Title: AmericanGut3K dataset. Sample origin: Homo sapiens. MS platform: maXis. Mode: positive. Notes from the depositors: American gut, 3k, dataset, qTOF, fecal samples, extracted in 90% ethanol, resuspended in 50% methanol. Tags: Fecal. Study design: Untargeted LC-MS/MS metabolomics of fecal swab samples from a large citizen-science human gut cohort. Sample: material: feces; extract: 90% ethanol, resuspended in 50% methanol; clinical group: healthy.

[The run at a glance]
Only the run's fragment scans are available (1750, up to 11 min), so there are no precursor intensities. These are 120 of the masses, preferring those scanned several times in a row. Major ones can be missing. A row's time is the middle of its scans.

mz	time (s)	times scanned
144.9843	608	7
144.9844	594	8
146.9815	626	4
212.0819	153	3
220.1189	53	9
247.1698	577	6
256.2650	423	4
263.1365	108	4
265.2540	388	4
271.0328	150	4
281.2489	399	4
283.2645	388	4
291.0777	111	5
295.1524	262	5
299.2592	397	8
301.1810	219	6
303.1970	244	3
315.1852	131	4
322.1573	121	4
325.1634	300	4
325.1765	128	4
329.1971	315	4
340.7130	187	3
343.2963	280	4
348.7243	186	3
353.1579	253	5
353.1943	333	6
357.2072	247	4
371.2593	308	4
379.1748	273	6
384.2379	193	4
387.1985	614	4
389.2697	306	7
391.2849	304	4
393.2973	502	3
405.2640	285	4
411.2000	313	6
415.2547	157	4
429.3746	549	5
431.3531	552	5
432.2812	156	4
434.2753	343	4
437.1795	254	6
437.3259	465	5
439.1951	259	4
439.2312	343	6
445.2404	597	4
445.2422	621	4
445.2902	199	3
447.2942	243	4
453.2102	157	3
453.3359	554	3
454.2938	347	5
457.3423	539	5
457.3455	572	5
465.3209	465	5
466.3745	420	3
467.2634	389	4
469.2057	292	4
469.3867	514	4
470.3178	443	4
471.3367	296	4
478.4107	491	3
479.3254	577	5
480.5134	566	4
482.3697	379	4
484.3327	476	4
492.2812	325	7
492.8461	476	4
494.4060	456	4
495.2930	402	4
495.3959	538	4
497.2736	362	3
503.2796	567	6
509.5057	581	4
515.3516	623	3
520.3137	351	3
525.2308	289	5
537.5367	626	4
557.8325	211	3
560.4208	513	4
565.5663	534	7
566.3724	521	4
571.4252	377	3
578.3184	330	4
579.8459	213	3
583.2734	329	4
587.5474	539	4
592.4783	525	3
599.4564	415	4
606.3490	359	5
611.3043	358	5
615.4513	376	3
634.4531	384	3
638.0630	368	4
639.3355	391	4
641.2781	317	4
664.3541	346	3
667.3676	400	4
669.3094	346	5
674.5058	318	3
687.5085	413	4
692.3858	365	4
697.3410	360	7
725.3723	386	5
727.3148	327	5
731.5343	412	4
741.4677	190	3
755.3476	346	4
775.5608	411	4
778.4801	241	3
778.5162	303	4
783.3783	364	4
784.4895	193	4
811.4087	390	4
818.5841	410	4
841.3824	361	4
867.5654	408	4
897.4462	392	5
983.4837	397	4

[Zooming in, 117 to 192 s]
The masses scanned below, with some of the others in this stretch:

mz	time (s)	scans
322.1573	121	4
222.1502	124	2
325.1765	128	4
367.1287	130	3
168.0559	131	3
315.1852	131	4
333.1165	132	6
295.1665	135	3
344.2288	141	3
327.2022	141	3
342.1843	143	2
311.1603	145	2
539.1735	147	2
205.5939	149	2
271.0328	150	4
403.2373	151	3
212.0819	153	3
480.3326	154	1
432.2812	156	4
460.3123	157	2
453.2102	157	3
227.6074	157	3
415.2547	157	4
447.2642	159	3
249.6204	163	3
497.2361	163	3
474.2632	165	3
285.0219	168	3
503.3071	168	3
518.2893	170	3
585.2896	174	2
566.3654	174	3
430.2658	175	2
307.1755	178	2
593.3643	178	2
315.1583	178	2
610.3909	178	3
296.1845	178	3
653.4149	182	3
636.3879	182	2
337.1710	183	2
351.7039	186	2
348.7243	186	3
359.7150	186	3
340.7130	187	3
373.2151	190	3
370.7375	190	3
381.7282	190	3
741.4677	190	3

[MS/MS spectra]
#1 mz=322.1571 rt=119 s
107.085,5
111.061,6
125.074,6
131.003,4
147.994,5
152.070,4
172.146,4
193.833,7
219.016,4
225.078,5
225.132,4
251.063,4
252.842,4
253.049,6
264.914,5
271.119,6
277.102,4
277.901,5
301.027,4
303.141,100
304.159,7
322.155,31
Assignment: Best ion formula, uncertain: C19H20N3O2+. A better scan would help confirm this.

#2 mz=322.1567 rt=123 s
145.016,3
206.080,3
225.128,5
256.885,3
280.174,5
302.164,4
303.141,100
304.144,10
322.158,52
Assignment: Best ion formula, uncertain: C19H20N3O2+. A better scan would help confirm this.

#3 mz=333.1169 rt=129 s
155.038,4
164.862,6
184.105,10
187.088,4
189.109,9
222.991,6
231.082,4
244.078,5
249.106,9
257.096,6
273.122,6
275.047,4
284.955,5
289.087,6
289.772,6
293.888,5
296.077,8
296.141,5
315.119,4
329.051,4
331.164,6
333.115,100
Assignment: Best ion formula, uncertain: C12H22NaO9+. A better scan would help confirm this.

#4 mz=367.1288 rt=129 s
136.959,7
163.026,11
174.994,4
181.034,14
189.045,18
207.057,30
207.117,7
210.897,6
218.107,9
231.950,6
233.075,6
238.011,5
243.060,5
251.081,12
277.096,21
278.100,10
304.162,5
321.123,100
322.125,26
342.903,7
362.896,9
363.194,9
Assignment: C20H19N2O5+; most likely C20H18N2O5 as [M+H]+. No structure assigned. A better scan would help confirm this.
Peak formulas, by exact mass: 321.123 = C19H17N2O3+ (CH2O2 lost) | 277.096 = C17H13N2O2+ (C3H6O3 lost) | 251.081 = C15H11N2O2+ (C5H8O3 lost) | 207.117 = C16H15+ (C4H4N2O5 lost) | 163.026 = C8H5NO3+•

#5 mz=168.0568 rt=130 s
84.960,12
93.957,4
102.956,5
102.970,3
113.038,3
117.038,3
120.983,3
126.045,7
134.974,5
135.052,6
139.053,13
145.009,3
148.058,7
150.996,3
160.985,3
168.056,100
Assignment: Neutral losses: C2H2O to 126.045. Low-mass fragments fit 113.038 C9H5+.

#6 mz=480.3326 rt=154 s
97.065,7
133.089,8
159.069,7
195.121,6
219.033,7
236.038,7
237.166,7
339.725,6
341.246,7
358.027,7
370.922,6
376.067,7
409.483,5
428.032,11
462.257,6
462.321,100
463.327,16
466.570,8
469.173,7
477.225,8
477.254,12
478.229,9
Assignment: C27H46NO6+; most likely C27H45NO6 as [M+H]+. No structure assigned. Likely class: Steroids and steroid derivatives.
Peak formulas, by exact mass: 462.321 = C27H44NO5+ (H2O lost) | 195.121 = C8H19O5+ | 97.065 = C6H9O+
Candidates for C27H45NO6 [M+H]+, with the chance of each: CC1CCC2N(C1)CC1C(C(O)CC3(O)C4CC(O)C5CC(O)CCC5(C)C4CC13O)C2(C)O: 29% | other: 71%

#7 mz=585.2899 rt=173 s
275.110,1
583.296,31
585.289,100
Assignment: Best ion formula, uncertain: C24H50KO13+. A better scan would help confirm this.

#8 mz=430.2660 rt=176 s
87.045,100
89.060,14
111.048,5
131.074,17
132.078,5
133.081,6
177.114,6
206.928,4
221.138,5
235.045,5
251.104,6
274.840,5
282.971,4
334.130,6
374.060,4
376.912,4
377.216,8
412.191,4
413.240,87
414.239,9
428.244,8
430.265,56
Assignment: Neutral losses: NH3 to 413.240. Low-mass fragments fit 89.060 C4H9O2+.

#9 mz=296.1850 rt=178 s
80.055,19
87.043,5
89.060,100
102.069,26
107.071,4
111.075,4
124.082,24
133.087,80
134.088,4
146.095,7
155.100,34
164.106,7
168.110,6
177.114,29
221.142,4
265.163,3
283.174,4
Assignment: Best ion formula, uncertain: C16H26NO4+. A better scan would help confirm this.

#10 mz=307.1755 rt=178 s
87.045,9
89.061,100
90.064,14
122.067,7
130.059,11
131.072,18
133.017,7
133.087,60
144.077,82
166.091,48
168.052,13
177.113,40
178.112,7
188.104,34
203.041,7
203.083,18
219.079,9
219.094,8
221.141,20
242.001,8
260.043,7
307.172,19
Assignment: Low-mass fragments fit 87.045 C4H7O2+.

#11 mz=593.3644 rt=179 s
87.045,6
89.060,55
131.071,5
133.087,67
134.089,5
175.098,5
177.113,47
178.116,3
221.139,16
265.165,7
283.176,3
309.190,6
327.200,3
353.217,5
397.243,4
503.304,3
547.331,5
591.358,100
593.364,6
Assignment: Low-mass fragments fit 89.060 C4H9O2+. Often a marker: 89.060 (polyethylene glycol unit); isomers are possible.

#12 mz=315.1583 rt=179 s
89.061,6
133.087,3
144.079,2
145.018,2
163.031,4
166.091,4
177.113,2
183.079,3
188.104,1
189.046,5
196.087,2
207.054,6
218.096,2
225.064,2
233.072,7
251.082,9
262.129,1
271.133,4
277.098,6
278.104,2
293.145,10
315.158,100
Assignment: Best ion formula, uncertain: C19H23O4+. A better scan would help confirm this.

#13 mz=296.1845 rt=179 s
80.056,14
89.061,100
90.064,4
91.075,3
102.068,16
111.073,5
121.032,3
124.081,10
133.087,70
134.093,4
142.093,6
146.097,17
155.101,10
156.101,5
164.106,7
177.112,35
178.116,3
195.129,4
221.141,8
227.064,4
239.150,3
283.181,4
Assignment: Best ion formula, uncertain: C16H26NO4+. A better scan would help confirm this.

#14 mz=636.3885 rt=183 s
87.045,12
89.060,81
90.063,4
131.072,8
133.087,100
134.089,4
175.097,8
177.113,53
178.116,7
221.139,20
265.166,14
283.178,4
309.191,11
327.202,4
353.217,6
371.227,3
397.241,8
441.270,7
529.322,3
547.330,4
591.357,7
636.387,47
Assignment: Low-mass fragments fit 89.060 C4H9O2+, 87.045 C4H7O2+. Often a marker: 89.060 (polyethylene glycol unit); isomers are possible.

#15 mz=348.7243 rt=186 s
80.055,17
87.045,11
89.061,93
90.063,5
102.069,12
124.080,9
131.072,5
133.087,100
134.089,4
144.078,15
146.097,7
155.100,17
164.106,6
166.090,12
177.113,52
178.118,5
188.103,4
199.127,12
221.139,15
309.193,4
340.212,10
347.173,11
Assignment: Low-mass fragments fit 89.061 C4H9O2+, 87.045 C4H7O2+. Often a marker: 89.061 (polyethylene glycol unit); isomers are possible.

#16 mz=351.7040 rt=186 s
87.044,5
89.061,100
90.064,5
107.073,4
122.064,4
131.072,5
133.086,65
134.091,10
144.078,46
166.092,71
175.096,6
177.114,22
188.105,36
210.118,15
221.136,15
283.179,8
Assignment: Low-mass fragments fit 87.044 C4H7O2+.

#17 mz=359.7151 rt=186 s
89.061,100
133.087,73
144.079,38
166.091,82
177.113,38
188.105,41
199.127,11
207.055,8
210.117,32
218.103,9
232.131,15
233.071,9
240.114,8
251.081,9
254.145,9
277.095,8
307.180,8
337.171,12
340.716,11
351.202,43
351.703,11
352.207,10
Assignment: Low-mass fragments fit 89.061 C4H9O2+. Often a marker: 89.061 (polyethylene glycol unit); isomers are possible.

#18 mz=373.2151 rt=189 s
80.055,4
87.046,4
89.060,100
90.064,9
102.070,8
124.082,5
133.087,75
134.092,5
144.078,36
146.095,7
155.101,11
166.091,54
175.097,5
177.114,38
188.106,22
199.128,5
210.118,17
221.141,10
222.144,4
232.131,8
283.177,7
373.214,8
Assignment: Likely magnesium adduct ion: MgC11H33N4O8+.

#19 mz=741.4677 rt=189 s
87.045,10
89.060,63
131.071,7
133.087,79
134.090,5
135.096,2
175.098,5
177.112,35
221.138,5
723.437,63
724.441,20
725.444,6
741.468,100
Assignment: Low-mass fragments fit 131.071 C6H11O3+, 89.060 C4H9O2+. Often a marker: 89.060 (polyethylene glycol unit); isomers are possible. Candidate ion formulas, none certain: C42H65N2O9+ 0.22.

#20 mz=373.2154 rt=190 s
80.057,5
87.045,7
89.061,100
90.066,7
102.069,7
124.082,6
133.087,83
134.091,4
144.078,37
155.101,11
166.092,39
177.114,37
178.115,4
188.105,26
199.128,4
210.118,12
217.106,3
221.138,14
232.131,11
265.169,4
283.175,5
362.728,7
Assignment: Likely magnesium adduct ion: MgC11H33N4O8+.

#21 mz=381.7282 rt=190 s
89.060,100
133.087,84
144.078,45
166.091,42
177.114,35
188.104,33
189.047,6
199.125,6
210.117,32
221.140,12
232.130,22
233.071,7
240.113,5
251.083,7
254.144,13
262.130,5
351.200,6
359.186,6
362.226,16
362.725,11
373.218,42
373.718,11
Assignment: Low-mass fragments fit 89.060 C4H9O2+. Often a marker: 89.060 (polyethylene glycol unit); isomers are possible.

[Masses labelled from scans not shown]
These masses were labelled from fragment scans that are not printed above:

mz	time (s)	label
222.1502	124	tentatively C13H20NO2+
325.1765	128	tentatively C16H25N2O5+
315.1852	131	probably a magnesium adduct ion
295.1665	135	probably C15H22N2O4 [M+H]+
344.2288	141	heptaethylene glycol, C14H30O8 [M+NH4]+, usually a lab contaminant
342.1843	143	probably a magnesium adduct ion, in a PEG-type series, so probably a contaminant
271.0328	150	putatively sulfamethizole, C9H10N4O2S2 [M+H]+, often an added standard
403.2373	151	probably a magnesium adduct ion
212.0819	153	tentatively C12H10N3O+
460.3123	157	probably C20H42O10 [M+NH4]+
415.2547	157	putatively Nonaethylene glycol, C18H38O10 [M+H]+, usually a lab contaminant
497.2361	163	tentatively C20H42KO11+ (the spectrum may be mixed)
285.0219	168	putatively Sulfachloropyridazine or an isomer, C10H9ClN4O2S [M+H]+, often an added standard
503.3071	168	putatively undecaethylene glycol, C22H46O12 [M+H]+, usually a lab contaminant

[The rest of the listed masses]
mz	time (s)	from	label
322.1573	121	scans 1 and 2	tentatively C19H20N3O2+
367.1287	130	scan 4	probably C20H18N2O5 [M+H]+
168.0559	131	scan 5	unknown
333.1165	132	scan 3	tentatively C12H22NaO9+
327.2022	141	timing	probably [M+H]+ of the molecule that gives 344.2288 (heptaethylene glycol), usually a lab contaminant
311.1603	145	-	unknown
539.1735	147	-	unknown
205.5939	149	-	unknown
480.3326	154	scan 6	probably C27H45NO6 [M+H]+
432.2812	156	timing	probably [M+NH4]+ of the molecule that gives 415.2547 (putatively Nonaethylene glycol), usually a lab contaminant
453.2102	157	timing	probably [M+K]+ of the molecule that gives 415.2547 (putatively Nonaethylene glycol), usually a lab contaminant
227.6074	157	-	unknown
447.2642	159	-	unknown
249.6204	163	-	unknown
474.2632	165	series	likely a PEG-type polymer or detergent, one of a series with steps of C2H4O
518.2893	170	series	likely a PEG-type polymer or detergent, one of a series with steps of C2H4O
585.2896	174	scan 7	tentatively C24H50KO13+
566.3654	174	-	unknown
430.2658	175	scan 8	unknown
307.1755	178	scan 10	unknown
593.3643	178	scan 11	unknown
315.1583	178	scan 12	tentatively C19H23O4+
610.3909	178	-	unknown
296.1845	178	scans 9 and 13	tentatively C16H26NO4+
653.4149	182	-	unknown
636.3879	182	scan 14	unknown
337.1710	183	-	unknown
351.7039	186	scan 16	unknown
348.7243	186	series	likely a PEG-type polymer or detergent, one of a series with steps of C2H4O
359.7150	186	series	likely a PEG-type polymer or detergent, one of a series with steps of C2H4O
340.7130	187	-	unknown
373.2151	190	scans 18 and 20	probably a magnesium adduct ion
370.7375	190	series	likely a PEG-type polymer or detergent, one of a series with steps of C2H4O
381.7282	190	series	likely a PEG-type polymer or detergent, one of a series with steps of C2H4O
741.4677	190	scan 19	unknown

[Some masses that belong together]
- At 141 s, 2 masses probably come from one molecule, heptaethylene glycol (C14H30O8), usually a lab contaminant: 344.2288 [M+NH4]+ and 327.2022 [M+H]+.
- At 157 s, 3 masses probably come from one molecule, putatively Nonaethylene glycol (C18H38O10), usually a lab contaminant: 415.2547 [M+H]+, 432.2812 [M+NH4]+ and 453.2102 [M+K]+.